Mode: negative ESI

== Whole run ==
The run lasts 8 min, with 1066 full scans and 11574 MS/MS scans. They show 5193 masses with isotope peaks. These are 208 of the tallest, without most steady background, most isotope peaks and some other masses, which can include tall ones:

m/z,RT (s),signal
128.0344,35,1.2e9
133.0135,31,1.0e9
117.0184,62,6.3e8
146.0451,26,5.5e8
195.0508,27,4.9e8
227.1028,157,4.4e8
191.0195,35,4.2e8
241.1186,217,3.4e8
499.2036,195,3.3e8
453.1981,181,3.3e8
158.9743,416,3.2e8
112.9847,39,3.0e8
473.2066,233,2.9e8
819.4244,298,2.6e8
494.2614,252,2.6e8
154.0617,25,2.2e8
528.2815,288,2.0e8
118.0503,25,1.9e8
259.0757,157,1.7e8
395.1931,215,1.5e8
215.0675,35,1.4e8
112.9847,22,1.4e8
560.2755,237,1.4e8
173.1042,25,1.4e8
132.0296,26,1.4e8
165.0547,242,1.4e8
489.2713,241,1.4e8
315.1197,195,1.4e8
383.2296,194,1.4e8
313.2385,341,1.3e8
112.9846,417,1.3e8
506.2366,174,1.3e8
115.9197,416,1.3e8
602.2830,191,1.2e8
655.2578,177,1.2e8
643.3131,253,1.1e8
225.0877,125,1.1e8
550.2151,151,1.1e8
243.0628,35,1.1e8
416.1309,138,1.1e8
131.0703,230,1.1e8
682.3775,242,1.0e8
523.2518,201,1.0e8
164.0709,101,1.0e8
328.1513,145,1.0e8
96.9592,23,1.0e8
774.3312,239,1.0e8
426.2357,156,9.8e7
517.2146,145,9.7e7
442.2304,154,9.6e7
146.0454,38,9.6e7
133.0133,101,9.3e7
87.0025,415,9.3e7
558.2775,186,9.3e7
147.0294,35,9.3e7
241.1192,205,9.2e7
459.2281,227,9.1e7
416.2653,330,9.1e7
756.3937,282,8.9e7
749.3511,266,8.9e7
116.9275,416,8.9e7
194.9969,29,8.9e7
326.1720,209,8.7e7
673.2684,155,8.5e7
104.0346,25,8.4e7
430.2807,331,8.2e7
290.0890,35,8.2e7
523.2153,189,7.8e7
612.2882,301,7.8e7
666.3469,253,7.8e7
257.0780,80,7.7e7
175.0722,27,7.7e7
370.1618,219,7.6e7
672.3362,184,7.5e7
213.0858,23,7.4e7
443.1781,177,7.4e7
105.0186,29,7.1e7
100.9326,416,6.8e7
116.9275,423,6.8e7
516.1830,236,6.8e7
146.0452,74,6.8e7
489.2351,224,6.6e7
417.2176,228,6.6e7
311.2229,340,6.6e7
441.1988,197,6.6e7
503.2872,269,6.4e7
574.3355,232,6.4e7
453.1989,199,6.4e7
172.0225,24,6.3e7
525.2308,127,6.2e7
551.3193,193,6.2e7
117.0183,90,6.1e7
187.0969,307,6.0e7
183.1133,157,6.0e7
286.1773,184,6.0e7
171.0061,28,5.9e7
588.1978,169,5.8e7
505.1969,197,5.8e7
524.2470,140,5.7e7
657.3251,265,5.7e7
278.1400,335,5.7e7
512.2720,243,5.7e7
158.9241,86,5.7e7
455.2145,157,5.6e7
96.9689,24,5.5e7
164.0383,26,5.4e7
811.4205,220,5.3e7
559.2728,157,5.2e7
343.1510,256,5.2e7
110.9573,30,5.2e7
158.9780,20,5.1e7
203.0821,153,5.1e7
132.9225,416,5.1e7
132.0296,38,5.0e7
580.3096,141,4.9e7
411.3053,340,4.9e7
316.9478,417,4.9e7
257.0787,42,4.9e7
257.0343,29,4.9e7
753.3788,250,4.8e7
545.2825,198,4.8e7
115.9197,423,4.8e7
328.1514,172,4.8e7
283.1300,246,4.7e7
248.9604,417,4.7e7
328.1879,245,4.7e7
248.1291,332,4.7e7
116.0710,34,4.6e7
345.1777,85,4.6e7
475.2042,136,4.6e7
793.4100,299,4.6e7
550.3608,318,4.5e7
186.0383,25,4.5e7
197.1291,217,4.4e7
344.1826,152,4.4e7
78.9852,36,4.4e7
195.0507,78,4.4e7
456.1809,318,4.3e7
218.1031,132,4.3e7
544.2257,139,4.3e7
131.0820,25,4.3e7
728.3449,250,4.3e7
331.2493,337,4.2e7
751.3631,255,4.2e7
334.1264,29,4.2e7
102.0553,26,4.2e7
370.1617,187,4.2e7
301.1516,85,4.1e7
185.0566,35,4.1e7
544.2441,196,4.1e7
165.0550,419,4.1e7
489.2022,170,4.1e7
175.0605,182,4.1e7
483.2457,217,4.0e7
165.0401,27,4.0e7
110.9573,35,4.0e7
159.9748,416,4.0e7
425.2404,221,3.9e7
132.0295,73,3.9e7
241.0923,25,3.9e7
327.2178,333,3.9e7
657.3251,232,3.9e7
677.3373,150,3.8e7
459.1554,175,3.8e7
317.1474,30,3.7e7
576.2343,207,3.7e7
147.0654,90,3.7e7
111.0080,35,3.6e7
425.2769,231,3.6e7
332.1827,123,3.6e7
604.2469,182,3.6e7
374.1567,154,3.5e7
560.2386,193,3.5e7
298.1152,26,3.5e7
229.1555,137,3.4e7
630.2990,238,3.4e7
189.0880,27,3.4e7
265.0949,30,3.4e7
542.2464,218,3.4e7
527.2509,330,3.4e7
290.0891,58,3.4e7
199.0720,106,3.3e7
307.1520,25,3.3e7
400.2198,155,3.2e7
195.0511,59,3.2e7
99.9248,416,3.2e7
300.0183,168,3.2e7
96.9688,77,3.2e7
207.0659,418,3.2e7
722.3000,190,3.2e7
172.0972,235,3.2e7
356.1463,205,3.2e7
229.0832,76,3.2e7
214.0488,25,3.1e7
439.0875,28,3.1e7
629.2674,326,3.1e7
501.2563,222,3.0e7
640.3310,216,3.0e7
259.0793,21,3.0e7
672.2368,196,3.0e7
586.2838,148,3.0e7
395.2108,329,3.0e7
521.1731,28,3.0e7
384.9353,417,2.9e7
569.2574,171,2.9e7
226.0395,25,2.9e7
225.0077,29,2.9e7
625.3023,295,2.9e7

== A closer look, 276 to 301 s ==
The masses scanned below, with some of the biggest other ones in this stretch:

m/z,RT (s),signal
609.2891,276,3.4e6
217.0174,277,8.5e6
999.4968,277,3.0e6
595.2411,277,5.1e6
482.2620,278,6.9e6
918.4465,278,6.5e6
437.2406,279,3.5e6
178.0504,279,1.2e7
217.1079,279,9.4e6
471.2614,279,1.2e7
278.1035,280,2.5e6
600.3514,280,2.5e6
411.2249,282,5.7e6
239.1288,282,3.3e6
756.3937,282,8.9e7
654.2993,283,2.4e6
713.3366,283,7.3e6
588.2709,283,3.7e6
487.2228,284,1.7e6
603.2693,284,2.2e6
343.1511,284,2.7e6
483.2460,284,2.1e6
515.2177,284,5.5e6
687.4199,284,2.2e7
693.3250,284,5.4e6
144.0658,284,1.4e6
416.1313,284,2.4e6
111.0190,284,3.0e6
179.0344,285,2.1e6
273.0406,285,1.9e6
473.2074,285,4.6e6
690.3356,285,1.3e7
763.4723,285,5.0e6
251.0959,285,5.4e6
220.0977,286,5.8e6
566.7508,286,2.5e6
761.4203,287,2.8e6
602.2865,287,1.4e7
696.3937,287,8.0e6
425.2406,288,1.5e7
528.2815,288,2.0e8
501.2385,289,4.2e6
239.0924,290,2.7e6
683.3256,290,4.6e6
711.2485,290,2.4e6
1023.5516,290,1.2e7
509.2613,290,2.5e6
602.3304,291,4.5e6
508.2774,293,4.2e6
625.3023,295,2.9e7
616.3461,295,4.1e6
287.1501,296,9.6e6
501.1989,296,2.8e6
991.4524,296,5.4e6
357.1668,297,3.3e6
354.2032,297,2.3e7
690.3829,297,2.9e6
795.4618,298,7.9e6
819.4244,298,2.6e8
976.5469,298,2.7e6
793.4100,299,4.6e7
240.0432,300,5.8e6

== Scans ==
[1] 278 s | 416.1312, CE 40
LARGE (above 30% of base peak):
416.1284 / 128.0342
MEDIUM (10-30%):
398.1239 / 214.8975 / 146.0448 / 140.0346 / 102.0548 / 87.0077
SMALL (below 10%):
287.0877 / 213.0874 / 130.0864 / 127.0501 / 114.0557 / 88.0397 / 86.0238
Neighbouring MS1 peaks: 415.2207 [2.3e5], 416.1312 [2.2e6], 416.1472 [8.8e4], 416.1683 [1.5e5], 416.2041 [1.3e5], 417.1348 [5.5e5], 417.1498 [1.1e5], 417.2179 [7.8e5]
Likely formula C16H23N3O10 ([M-H]-, ion C16H22N3O10-).
Fragment ions: m/z 416.1284 C16H22N3O10- (precursor); m/z 287.0877 C11H15N2O7-; m/z 213.0874 C9H13N2O4-; m/z 146.0448 C5H8NO4-; m/z 140.0346 C6H6NO3-; m/z 130.0864 C6H12NO2-; m/z 128.0342 C5H6NO3-; m/z 127.0501 C5H7N2O2-; m/z 114.0557 C5H8NO2-; m/z 102.0548 C4H8NO2-; m/z 88.0397 C3H6NO2-; m/z 87.0077 C3H3O3-; m/z 86.0238 C3H4NO2-

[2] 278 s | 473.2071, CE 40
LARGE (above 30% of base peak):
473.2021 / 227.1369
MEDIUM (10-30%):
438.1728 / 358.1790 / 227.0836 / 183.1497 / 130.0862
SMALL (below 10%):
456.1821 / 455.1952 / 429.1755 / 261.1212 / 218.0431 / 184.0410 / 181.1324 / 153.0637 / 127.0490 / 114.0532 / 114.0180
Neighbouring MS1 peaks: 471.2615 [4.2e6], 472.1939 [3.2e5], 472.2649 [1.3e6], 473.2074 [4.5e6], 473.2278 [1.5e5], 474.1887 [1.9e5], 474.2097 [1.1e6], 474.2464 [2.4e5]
Likely magnesium adduct ion: MgC18H33N4O9-.

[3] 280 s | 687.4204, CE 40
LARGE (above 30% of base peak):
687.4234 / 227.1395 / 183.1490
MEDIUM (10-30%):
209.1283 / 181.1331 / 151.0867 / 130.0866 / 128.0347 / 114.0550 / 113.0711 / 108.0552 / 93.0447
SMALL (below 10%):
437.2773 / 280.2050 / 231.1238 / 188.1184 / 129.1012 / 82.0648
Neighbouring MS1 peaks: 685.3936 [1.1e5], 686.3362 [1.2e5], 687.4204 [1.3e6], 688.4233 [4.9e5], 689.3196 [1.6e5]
Low-mass fragments fit 128.0347 C5H6NO3-, 114.0550 C5H8NO2-, 113.0711 C5H9N2O-.

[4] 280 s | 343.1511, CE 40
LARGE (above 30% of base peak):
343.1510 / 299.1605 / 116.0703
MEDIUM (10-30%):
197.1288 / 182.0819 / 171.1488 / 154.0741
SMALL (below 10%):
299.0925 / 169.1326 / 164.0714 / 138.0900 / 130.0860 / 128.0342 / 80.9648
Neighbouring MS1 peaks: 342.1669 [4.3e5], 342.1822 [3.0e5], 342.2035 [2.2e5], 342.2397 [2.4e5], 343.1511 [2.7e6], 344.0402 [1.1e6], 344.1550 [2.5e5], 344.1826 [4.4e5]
Best ion formula, uncertain: C15H23N2O7-.
Fragment ions: m/z 343.1510 C15H23N2O7- (precursor); m/z 299.1605 C14H23N2O5- loss of CO2; m/z 197.1288 C10H17N2O2-; m/z 182.0819 C9H12NO3-; m/z 171.1488 C9H19N2O-; m/z 169.1326 C9H17N2O-; m/z 164.0714 C9H10NO2-; m/z 138.0900 C8H12NO-; m/z 130.0860 C6H12NO2-; m/z 128.0342 C5H6NO3-; m/z 116.0703 C5H10NO2-

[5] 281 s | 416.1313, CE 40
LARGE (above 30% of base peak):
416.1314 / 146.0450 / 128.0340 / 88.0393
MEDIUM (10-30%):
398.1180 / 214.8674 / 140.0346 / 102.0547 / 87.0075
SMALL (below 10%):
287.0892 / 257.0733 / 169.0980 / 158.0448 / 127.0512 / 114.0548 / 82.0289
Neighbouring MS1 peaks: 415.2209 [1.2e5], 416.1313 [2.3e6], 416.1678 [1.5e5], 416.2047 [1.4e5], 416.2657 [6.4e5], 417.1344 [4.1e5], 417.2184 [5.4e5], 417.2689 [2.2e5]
Likely formula C16H23N3O10 ([M-H]-, ion C16H22N3O10-).
Fragment ions: m/z 416.1314 C16H22N3O10- (precursor); m/z 398.1180 C16H20N3O9- loss of H2O; m/z 169.0980 C8H13N2O2-; m/z 158.0448 C6H8NO4-; m/z 146.0450 C5H8NO4-; m/z 140.0346 C6H6NO3-; m/z 128.0340 C5H6NO3-; m/z 127.0512 C5H7N2O2-; m/z 114.0548 C5H8NO2-; m/z 102.0547 C4H8NO2-; m/z 88.0393 C3H6NO2-; m/z 87.0075 C3H3O3-; m/z 82.0289 C4H4NO-

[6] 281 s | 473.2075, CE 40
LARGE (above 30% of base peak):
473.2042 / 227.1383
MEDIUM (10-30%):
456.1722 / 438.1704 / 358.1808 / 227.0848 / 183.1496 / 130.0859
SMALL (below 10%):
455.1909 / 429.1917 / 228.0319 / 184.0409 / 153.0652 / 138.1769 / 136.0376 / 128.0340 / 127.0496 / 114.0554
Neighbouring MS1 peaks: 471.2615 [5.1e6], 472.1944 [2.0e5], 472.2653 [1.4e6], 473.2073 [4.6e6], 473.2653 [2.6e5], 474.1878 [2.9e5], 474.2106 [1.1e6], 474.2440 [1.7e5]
Likely magnesium adduct ion: MgC18H33N4O9-.

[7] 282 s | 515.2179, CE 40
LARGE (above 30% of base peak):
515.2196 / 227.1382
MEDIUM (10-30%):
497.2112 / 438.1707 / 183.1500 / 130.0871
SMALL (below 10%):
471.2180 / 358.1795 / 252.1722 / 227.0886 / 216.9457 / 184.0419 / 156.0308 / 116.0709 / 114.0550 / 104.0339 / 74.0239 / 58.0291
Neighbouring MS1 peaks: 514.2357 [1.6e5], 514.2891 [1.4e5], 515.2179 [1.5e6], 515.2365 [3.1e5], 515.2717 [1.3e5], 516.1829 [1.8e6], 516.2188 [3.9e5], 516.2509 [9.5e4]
Low-mass fragments fit 130.0871 C6H12NO2-, 116.0709 C5H10NO2-, 114.0550 C5H8NO2-, 104.0339 C3H6NO3-, 74.0239 C2H4NO2-, 58.0291 C2H4NO-. Possible markers: 74.0239 (glycinate).

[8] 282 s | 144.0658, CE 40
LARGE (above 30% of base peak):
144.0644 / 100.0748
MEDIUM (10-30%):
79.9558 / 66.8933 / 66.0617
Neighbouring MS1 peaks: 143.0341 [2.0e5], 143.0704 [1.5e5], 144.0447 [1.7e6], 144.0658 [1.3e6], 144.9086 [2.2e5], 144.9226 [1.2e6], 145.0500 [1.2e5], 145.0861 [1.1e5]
Best ion formula, uncertain: C6H10NO3-. A better scan would help confirm this. The spectrum may be mixed.

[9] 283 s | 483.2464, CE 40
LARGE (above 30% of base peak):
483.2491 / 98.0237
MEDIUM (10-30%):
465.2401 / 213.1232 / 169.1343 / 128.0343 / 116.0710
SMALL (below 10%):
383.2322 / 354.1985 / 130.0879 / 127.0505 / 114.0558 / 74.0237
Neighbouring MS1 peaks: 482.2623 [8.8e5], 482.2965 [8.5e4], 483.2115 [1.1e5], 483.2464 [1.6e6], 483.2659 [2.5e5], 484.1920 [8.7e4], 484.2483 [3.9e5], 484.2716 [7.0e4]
Low-mass fragments fit 169.1343 C9H17N2O-, 128.0343 C5H6NO3-, 116.0710 C5H10NO2-, 114.0558 C5H8NO2-, 98.0237 C4H4NO2-, 74.0237 C2H4NO2-.

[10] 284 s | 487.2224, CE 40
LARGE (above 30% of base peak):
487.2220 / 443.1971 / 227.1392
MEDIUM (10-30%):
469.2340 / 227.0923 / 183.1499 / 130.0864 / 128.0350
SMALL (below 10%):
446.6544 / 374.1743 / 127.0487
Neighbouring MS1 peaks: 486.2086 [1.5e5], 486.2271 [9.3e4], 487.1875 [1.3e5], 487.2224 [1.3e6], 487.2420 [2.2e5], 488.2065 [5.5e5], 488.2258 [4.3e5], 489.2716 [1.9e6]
Tentative formulas, best first: C29H31N2O5- 0.24.

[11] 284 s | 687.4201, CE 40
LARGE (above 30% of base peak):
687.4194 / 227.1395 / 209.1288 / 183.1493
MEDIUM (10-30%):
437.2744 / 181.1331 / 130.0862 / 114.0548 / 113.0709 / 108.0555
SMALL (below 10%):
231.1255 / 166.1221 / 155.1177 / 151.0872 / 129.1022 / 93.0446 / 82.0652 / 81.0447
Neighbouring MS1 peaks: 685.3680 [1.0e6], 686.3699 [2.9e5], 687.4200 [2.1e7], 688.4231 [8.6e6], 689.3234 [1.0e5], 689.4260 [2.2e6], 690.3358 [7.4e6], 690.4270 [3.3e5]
Low-mass fragments fit 114.0548 C5H8NO2-, 113.0709 C5H9N2O-, 82.0652 C5H8N-.

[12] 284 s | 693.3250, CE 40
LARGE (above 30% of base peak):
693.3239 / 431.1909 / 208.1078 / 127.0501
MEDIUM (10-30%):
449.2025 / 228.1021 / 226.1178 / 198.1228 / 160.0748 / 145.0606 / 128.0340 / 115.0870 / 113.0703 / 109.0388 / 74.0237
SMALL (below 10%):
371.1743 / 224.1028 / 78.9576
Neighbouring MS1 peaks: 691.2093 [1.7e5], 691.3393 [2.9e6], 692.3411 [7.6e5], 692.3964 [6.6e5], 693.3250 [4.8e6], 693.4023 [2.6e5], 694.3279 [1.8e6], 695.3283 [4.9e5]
Low-mass fragments fit 128.0340 C5H6NO3-, 115.0870 C5H11N2O-, 74.0237 C2H4NO2-. Possible markers: 74.0237 (glycinate).

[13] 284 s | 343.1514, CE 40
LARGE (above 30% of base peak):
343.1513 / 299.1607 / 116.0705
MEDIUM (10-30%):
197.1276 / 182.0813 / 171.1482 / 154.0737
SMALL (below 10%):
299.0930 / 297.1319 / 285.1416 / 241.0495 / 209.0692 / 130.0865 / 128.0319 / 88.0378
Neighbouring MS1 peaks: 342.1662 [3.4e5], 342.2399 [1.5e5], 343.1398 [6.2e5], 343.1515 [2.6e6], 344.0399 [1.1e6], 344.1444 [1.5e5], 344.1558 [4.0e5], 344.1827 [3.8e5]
Best ion formula, uncertain: C15H23N2O7-.
Fragment ions: m/z 343.1513 C15H23N2O7- (precursor); m/z 299.1607 C14H23N2O5- loss of CO2; m/z 285.1416 C13H21N2O5- loss of C2H2O2; m/z 209.0692 C13H9N2O-; m/z 197.1276 C10H17N2O2-; m/z 182.0813 C9H12NO3-; m/z 171.1482 C9H19N2O-; m/z 130.0865 C6H12NO2-; m/z 116.0705 C5H10NO2-

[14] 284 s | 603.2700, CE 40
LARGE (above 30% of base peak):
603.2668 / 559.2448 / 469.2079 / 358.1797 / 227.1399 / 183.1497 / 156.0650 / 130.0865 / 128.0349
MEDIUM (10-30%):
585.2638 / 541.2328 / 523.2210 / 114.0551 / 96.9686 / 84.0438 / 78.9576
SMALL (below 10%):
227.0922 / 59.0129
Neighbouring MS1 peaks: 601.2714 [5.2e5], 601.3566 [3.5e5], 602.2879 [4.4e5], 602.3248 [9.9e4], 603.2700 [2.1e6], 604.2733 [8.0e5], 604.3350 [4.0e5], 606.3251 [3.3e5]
Low-mass fragments fit 114.0551 C5H8NO2-, 59.0129 C2H3O2-.

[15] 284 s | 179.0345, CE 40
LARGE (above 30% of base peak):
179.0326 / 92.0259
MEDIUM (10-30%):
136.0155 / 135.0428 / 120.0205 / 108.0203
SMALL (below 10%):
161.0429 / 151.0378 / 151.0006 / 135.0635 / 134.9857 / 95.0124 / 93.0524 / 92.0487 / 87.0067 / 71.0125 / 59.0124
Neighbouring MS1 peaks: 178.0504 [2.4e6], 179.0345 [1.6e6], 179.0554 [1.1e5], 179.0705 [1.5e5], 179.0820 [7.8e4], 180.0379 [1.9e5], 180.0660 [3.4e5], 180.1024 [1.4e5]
Likely formula C9H8O4 ([M-H]-, ion C9H7O4-).
Fragment ions: m/z 179.0326 C9H7O4- (precursor); m/z 151.0378 C8H7O3- loss of CO; m/z 135.0428 C8H7O2- loss of CO2; m/z 95.0124 C5H3O2- loss of C4H4O2; m/z 87.0067 C3H3O3- loss of C6H4O; m/z 71.0125 C3H3O2-; m/z 59.0124 C2H3O2-
Structure candidates for C9H8O4 [M-H]-, most likely first: 4-Hydroxyphenylpyruvate, O=C(O)C(=O)Cc1ccc(O)cc1 39%; 3-hydroxy-4-methoxy-3H-2-benzofuran-1-one, COc1cccc2c1C(O)OC2=O 10%; 3-hydroxy-6-methoxy-3H-2-benzofuran-1-one, COc1ccc2c(c1)C(=O)OC2O 6%; something else 45%

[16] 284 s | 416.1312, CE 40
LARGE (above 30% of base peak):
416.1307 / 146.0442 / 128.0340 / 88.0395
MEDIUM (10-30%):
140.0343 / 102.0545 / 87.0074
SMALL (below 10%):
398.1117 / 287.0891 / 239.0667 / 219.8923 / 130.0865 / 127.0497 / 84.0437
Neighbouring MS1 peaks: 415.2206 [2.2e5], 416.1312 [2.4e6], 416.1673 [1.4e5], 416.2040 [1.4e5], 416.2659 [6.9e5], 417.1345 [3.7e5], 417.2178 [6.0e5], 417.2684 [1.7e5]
Likely formula C16H23N3O10 ([M-H]-, ion C16H22N3O10-).
Fragment ions: m/z 416.1307 C16H22N3O10- (precursor); m/z 239.0667 C10H11N2O5-; m/z 146.0442 C5H8NO4-; m/z 140.0343 C6H6NO3-; m/z 130.0865 C6H12NO2-; m/z 128.0340 C5H6NO3-; m/z 127.0497 C5H7N2O2-; m/z 102.0545 C4H8NO2-; m/z 88.0395 C3H6NO2-; m/z 87.0074 C3H3O3-; m/z 84.0437 C4H6NO-

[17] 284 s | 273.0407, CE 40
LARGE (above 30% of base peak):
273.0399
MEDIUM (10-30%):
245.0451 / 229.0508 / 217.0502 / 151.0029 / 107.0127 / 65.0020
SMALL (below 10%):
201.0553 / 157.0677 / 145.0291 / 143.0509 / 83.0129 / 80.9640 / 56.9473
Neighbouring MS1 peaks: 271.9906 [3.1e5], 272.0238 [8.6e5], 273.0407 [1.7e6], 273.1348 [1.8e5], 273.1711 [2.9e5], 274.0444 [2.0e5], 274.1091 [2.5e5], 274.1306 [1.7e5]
Best ion formula, uncertain: C14H9O6-.
Fragment ions: m/z 273.0399 C14H9O6- (precursor); m/z 245.0451 C13H9O5- loss of CO; m/z 217.0502 C12H9O4- loss of C2O2; m/z 201.0553 C12H9O3- loss of C2O3; m/z 145.0291 C9H5O2-; m/z 83.0129 C4H3O2-; m/z 65.0020 C4HO-
Structure candidates for C14H10O6 [M-H]-, most likely first: 4-benzoyl-2,3,5-trihydroxybenzoic acid, O=C(O)c1cc(O)c(C(=O)c2ccccc2)c(O)c1O 11%; 4-(4-formyl-2,3-dihydroxyphenyl)-2,3-dihydroxybenzaldehyde, O=Cc1ccc(-c2ccc(C=O)c(O)c2O)c(O)c1O 5%; something else 84%

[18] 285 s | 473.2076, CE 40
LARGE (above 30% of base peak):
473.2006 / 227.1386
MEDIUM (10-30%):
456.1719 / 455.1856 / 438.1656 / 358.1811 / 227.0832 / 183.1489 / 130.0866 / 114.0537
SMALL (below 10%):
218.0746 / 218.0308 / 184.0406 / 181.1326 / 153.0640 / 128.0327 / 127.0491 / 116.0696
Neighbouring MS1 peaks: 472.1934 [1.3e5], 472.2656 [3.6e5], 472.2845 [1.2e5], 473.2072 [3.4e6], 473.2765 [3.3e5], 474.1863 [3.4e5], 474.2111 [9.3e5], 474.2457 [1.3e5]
Likely magnesium adduct ion: MgC18H33N4O9-.

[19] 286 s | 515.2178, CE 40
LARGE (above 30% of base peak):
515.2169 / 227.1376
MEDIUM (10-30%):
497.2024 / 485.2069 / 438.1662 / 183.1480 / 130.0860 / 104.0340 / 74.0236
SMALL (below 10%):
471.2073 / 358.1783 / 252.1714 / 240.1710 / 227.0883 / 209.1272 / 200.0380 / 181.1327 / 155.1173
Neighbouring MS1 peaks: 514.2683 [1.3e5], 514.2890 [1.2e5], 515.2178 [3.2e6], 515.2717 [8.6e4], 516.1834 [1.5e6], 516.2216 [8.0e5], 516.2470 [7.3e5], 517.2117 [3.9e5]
Precursor loses H2O to 497.2024. Low-mass fragments fit 104.0340 C3H6NO3-, 74.0236 C2H4NO2-. Possible markers: 74.0236 (glycinate). Tentative formulas, best first: C18H35N4O13- 0.10.

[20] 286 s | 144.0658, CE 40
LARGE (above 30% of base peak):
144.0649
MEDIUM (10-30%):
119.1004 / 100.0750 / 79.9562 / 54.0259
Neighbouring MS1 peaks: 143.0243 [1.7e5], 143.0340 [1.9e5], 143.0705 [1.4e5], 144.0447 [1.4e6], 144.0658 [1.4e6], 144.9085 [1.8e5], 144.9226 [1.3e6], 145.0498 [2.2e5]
Best ion formula, uncertain: C6H10NO3-. A better scan would help confirm this. The spectrum may be mixed.

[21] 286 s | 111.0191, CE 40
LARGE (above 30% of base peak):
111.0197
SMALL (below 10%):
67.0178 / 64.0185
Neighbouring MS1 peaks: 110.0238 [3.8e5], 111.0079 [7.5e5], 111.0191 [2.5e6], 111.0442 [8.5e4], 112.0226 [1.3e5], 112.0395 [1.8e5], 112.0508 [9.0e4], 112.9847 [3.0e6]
Composition C4H3N2O2-; not identified further.

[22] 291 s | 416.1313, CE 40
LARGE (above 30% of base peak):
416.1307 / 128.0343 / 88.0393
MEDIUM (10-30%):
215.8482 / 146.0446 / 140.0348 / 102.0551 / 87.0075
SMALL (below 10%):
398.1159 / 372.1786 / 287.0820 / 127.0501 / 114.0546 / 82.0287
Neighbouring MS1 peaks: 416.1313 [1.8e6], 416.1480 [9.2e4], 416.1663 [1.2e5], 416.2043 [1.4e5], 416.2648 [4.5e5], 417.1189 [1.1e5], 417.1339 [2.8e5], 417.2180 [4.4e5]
Likely formula C16H23N3O10 ([M-H]-, ion C16H22N3O10-).
Fragment ions: m/z 416.1307 C16H22N3O10- (precursor); m/z 398.1159 C16H20N3O9- loss of H2O; m/z 146.0446 C5H8NO4-; m/z 140.0348 C6H6NO3-; m/z 128.0343 C5H6NO3-; m/z 127.0501 C5H7N2O2-; m/z 114.0546 C5H8NO2-; m/z 102.0551 C4H8NO2-; m/z 88.0393 C3H6NO2-; m/z 87.0075 C3H3O3-; m/z 82.0287 C4H4NO-

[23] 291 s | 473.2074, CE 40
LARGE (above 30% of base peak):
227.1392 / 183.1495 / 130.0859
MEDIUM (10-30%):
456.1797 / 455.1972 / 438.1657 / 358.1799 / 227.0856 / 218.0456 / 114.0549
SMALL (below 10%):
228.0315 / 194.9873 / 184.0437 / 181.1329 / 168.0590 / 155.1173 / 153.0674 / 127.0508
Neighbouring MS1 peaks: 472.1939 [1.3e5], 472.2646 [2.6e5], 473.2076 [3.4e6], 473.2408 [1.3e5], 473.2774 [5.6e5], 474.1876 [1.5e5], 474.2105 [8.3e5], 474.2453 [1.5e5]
Likely magnesium adduct ion: MgC18H33N4O9-.

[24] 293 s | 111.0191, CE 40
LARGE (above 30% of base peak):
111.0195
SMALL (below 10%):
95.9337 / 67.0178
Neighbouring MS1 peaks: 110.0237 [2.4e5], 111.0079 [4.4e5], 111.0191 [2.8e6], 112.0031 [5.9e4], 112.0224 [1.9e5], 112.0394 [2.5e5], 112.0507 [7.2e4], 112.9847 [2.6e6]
Composition C4H3N2O2-; not identified further. A better scan would help confirm this.

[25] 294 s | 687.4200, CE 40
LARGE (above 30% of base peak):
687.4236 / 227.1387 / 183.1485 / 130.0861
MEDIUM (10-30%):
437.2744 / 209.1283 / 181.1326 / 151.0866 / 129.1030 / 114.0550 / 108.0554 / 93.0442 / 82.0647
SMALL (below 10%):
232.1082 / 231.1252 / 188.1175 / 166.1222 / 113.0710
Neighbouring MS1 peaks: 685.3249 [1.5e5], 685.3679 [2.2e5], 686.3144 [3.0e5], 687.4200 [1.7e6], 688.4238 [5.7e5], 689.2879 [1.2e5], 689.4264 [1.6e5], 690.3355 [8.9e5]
Low-mass fragments fit 129.1030 C6H13N2O-, 114.0550 C5H8NO2-, 113.0710 C5H9N2O-.

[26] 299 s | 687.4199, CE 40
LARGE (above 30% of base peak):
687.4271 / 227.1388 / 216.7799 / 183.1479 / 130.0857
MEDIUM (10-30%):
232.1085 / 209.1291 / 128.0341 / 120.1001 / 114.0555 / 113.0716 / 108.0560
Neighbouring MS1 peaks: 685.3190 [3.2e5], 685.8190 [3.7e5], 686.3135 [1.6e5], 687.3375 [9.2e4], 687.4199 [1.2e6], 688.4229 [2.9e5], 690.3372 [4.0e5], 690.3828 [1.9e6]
Low-mass fragments fit 128.0341 C5H6NO3-, 114.0555 C5H8NO2-, 113.0716 C5H9N2O-.

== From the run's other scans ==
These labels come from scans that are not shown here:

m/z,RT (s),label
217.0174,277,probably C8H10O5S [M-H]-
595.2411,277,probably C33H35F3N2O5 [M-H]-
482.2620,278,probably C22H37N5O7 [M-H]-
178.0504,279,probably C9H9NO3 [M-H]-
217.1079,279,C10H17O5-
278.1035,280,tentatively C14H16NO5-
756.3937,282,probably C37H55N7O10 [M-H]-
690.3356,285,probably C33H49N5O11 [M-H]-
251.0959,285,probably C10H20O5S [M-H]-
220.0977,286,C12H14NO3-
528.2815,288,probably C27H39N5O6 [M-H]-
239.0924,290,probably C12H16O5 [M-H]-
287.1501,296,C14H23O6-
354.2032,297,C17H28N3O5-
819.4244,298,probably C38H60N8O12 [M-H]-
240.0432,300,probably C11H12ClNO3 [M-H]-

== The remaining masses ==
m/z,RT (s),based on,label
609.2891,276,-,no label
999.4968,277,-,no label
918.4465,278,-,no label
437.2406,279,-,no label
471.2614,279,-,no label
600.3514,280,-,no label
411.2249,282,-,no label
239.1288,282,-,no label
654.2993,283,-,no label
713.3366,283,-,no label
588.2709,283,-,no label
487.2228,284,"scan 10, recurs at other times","no label (perhaps background, or a peak's tail)"
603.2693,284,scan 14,no label
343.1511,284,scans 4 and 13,tentatively C15H23N2O7-
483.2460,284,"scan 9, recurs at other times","no label (perhaps background, or a peak's tail)"
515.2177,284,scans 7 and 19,no label
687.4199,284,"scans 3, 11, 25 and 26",no label
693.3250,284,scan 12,no label
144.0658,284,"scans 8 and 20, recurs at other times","tentatively C6H10NO3- (the spectrum may be mixed) (perhaps background, or a peak's tail)"
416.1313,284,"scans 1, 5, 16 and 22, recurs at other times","probably C16H23N3O10 [M-H]- (perhaps background, or a peak's tail)"
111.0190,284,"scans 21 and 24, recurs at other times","probably C4H3N2O2- (perhaps background, or a peak's tail)"
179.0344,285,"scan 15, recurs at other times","probably C9H8O4 [M-H]- (perhaps background, or a peak's tail)"
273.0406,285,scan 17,tentatively C14H9O6-
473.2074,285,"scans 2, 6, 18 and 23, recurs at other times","probably a magnesium adduct ion (perhaps background, or a peak's tail)"
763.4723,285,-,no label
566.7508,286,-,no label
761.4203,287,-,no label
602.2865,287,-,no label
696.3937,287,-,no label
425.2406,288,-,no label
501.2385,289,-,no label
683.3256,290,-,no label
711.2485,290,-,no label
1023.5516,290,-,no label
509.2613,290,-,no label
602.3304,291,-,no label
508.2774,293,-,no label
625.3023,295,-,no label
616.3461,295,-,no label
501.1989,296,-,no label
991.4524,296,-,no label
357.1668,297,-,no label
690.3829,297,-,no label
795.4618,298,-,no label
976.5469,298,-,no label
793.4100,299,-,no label